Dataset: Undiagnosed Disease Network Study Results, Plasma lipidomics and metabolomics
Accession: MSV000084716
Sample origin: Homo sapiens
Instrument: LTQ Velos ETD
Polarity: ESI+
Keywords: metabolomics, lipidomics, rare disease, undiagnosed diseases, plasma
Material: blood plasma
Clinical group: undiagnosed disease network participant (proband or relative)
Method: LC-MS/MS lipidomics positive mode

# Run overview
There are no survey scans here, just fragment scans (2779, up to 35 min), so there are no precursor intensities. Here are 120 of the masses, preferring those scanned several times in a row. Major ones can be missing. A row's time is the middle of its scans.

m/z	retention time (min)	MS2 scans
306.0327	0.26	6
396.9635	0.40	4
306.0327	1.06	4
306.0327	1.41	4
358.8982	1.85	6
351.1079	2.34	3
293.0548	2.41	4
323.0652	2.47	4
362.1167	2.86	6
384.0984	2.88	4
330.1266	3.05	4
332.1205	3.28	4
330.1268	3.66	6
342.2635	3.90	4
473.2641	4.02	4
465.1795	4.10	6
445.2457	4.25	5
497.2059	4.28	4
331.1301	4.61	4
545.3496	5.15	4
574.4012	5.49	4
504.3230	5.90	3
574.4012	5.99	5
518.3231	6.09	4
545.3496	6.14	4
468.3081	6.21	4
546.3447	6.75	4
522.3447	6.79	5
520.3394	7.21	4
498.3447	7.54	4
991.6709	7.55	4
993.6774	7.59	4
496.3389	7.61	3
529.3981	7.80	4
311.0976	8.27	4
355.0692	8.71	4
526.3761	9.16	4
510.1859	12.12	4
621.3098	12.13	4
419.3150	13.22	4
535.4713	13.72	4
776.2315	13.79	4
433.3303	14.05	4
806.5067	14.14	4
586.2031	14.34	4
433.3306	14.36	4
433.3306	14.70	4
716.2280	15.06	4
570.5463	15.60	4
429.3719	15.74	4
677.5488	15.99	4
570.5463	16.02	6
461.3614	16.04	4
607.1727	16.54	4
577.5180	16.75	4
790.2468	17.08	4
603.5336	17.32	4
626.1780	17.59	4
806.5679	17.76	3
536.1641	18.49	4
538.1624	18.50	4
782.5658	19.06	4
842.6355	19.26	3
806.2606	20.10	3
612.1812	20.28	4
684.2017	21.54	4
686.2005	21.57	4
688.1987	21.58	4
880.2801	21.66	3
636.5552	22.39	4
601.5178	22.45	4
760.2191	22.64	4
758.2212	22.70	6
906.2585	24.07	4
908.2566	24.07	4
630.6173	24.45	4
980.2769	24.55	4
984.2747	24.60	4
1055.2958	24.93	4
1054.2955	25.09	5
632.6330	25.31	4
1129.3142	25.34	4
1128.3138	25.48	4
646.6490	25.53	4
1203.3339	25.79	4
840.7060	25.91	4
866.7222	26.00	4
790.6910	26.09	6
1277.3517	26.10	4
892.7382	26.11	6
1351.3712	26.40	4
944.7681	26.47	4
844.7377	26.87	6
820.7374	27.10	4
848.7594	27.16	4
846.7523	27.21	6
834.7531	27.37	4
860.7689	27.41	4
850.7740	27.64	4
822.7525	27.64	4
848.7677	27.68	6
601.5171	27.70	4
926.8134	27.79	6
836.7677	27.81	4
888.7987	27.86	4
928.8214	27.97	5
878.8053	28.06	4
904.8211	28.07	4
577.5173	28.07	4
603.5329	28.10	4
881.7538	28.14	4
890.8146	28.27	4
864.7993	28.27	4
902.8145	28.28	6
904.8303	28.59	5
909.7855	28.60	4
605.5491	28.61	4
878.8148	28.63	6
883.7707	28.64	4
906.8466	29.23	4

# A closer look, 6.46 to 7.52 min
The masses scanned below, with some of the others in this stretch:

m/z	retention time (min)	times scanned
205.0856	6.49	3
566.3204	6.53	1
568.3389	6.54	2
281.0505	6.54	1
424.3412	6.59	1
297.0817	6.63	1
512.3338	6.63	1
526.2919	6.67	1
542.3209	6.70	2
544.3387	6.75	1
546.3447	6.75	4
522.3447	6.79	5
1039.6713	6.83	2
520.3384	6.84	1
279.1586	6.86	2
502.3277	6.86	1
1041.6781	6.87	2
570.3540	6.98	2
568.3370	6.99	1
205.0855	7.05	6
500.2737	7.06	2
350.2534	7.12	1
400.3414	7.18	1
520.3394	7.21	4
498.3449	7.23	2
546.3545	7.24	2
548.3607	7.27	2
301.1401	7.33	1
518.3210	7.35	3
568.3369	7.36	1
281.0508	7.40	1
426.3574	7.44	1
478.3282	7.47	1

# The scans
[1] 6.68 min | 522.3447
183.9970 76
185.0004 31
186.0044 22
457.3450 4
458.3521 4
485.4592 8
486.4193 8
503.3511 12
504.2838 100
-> Best ion formula, uncertain: C26H51NO7P+. What was isolated is the M+2 isotope of that ion.

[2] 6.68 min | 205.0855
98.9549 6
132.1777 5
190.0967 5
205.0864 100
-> Best ion formula, uncertain: C12H13O3+.

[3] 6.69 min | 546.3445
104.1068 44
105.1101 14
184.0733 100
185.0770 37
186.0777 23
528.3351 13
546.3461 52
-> Mass differences fit H2O to 528.3351. Low-mass fragments fit 104.1068 C5H14NO+. No formula scored well. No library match.

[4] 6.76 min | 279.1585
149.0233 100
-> C16H23O4+; most likely C16H22O4 as [M+H]+. No structure assigned. Likely class: Benzene and substituted derivatives.

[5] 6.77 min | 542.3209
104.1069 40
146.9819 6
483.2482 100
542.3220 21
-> Mass differences fit C3H9N to 483.2482. Assigned ions: 483.2482 C23H41NaO7P+, 104.1069 C5H14NO+. C26H50NNaO7P+; most likely C26H50NO7P as [M+Na]+. No structure assigned. Likely class: Glycerophospholipids.

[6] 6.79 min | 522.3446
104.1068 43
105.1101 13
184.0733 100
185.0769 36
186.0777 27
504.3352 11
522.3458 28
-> Mass differences fit H2O to 504.3352. Tentatively the lipid LPC 18:2 (C26H50NO7P, [M+H]+). What was isolated is the M+2 isotope of that ion.

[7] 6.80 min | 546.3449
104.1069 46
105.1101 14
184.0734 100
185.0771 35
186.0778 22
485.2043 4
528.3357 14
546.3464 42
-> Mass differences fit H2O to 528.3357. Low-mass fragments fit 104.1069 C5H14NO+. No formula scored well. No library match.

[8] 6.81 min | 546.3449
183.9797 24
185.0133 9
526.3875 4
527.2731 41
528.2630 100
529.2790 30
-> Best ion formula, uncertain: C28H51NO7P+. What was isolated is the M+2 isotope of that ion.

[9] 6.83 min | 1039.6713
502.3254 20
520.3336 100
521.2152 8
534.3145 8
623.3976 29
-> Best ion formula, uncertain: C52H101N2O14P2+. This scan alone may not settle the call. Much of the strong signal is not assigned to this ion.

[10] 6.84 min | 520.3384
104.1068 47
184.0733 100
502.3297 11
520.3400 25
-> Assigned product ions: 502.3297 C26H49NO6P+, 184.0733 C5H15NO4P+, 104.1068 C5H14NO+. Lipid: LPC 18:2 (C26H50NO7P, [M+H]+). Double-bond position and branching are not determined.

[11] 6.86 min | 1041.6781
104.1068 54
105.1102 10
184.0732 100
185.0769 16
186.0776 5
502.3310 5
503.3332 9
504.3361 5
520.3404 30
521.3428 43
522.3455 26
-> Best ion formula, uncertain: C52H101N2O14P2+. What was isolated is the M+2 isotope of that ion.

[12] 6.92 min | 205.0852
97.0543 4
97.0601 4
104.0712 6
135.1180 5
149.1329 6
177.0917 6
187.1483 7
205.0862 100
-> Mass differences fit CO to 177.0917. Best ion formula, uncertain: C12H13O3+. This scan alone may not settle the call.

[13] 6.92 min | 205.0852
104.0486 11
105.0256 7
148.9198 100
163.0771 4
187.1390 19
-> Best ion formula, uncertain: C12H13O3+. This scan alone may not settle the call. Much of the strong signal is not assigned to this ion.

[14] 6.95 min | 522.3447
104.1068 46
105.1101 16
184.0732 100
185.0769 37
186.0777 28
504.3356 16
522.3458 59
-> Mass differences fit H2O to 504.3356. Best ion formula, uncertain: C26H51NO7P+. What was isolated is the M+2 isotope of that ion.

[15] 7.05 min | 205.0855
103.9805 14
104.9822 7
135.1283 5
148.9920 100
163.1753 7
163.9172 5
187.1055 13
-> Best ion formula, uncertain: C12H13O3+. This scan alone may not settle the call. Much of the strong signal is not assigned to this ion.

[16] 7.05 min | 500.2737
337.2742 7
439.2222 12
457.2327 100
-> Assigned product ions: 457.2327 C21H39NaO7P+, 439.2222 C21H37NaO6P+, 337.2742 C21H37O3+. Tentatively the lipid LPE 18:2 (C23H44NO7P, [M+Na]+).

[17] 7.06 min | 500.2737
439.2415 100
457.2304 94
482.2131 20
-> The ion is C23H44NNaO7P+. This scan alone may not settle the call.

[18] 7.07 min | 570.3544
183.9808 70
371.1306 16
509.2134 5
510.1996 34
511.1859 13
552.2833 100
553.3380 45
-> Best ion formula, uncertain: C30H53NO7P+. This scan alone may not settle the call. Much of the strong signal is not assigned to this ion.

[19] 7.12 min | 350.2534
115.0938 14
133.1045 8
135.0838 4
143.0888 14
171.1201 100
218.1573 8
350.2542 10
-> Ranked ion formulas (unconfirmed): C18H40NOS2+ 0.14. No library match.

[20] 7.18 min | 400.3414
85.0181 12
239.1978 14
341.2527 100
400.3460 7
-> The ion is C23H46NO4+. This scan alone may not settle the call.

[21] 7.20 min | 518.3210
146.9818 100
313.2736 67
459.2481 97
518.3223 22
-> Mass differences fit C3H9N to 459.2481. Assigned product ions: 459.2481 C21H41NaO7P+, 313.2736 C19H37O3+, 146.9818 C2H5NaO4P+. Tentatively the lipid LPC 16:0 (C24H50NO7P, [M+Na]+).

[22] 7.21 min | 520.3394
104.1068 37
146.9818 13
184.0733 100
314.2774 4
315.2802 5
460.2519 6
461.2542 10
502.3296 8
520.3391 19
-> Fragment formulas: 184.0733 C5H15NO4P+, 104.1068 C5H14NO+. Tentatively the lipid LPC 18:2 (C26H50NO7P, [M+H]+).

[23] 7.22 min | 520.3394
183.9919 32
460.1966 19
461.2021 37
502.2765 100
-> The ion is C26H51NO7P+. This scan alone may not settle the call. Much of the strong signal is not assigned to this ion.

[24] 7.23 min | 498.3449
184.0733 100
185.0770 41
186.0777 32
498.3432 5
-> Best ion formula, uncertain: C24H51NO7P+. What was isolated is the M+2 isotope of that ion.

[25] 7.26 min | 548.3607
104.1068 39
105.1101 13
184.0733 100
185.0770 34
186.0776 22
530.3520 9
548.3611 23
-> Tentatively the lipid LPC 20:3 (C28H52NO7P, [M+H]+). What was isolated is the M+2 isotope of that ion.

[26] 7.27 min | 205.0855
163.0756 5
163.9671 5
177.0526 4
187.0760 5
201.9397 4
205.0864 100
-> Mass differences fit H2O to 187.0760, C2H2O to 163.0756. C12H13O3+; most likely C12H12O3 as [M+H]+. No structure assigned.

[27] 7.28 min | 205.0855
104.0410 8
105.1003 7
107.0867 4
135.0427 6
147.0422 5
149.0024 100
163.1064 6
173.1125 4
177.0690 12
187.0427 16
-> The ion is C12H13O3+. This scan alone may not settle the call. Much of the strong signal is not assigned to this ion.

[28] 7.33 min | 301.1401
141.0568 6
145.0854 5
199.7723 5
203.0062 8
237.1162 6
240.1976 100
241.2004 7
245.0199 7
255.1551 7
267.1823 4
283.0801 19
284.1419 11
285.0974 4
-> The ion is C16H22NaO4+. This ion alone may not settle the call. Much of the strong signal is not assigned to this ion.

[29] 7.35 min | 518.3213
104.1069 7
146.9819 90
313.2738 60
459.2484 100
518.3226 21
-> Mass differences fit C3H9N to 459.2484. Assigned product ions: 459.2484 C21H41NaO7P+, 146.9819 C2H5NaO4P+. Tentatively the lipid LPC 16:0 (C24H50NO7P, [M+Na]+).

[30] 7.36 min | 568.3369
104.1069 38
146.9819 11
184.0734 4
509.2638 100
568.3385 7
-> Mass differences fit C3H9N to 509.2638. Assigned ions: 509.2638 C25H43NaO7P+, 146.9819 C2H5NaO4P+, 104.1069 C5H14NO+. C28H52NNaO7P+; most likely C28H52NO7P as [M+Na]+. No structure assigned. Likely class: Glycerophospholipids.

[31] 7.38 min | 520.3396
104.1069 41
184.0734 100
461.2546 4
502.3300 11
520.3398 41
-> Mass differences fit H2O to 502.3300. Fragment formulas: 502.3300 C26H49NO6P+, 184.0734 C5H15NO4P+, 104.1069 C5H14NO+. C26H51NO7P+; most likely C26H50NO7P as [M+H]+. No structure assigned. Likely class: Glycerophospholipids.

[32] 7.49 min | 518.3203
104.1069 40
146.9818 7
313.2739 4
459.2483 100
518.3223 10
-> Mass differences fit C3H9N to 459.2483. Fragment formulas: 459.2483 C21H41NaO7P+, 146.9818 C2H5NaO4P+, 104.1069 C5H14NO+. Likely the lipid LPC 16:0 (C24H50NO7P, [M+Na]+).

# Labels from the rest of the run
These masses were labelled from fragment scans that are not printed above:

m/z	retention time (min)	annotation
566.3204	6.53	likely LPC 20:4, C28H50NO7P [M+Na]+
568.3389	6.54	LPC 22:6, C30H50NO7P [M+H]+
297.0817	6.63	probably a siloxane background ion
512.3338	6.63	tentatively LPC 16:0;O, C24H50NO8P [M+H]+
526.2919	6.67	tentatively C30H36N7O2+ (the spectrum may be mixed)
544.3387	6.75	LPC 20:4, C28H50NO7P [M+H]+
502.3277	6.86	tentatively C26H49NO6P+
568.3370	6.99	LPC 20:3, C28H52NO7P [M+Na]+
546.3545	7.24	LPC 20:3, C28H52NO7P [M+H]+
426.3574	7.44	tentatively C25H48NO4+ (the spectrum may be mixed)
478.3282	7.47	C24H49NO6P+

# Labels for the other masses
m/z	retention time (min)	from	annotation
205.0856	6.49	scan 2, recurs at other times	tentatively C12H13O3+ (perhaps background, or a peak's tail)
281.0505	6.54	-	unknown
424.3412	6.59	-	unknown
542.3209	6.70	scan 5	probably C26H50NO7P [M+Na]+
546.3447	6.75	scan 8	perhaps an isotope peak of C28H51NO7P+
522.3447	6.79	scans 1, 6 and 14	perhaps an isotope peak of C26H51NO7P+
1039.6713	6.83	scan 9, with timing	probably [2M+H]+ of the molecule that gives 520.3384 (LPC 18:2)
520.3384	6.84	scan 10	LPC 18:2, C26H50NO7P [M+H]+
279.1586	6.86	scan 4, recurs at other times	probably C16H22O4 [M+H]+ (perhaps background, or a peak's tail)
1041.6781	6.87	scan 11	perhaps an isotope peak of C52H101N2O14P2+
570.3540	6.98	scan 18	tentatively C30H53NO7P+ (the spectrum may be mixed)
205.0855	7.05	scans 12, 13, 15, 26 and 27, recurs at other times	probably C12H12O3 [M+H]+ (perhaps background, or a peak's tail)
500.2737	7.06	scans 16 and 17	tentatively LPE 18:2, C23H44NO7P [M+Na]+
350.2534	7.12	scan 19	unknown
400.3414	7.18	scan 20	probably C23H46NO4+
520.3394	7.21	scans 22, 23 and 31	tentatively LPC 18:2, C26H50NO7P [M+H]+
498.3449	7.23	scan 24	perhaps an isotope peak of C24H51NO7P+
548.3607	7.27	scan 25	perhaps an isotope peak of C28H53NO7P+
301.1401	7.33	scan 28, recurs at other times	probably C16H22NaO4+ (the spectrum may be mixed) (perhaps background, or a peak's tail)
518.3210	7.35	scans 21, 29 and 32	likely LPC 16:0, C24H50NO7P [M+Na]+
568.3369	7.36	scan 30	probably C28H52NO7P [M+Na]+
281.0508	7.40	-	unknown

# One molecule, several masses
- At 6.84 min, 2 masses probably come from one molecule, LPC 18:2 (C26H50NO7P): 520.3384 [M+H]+ and 1039.6713 [2M+H]+.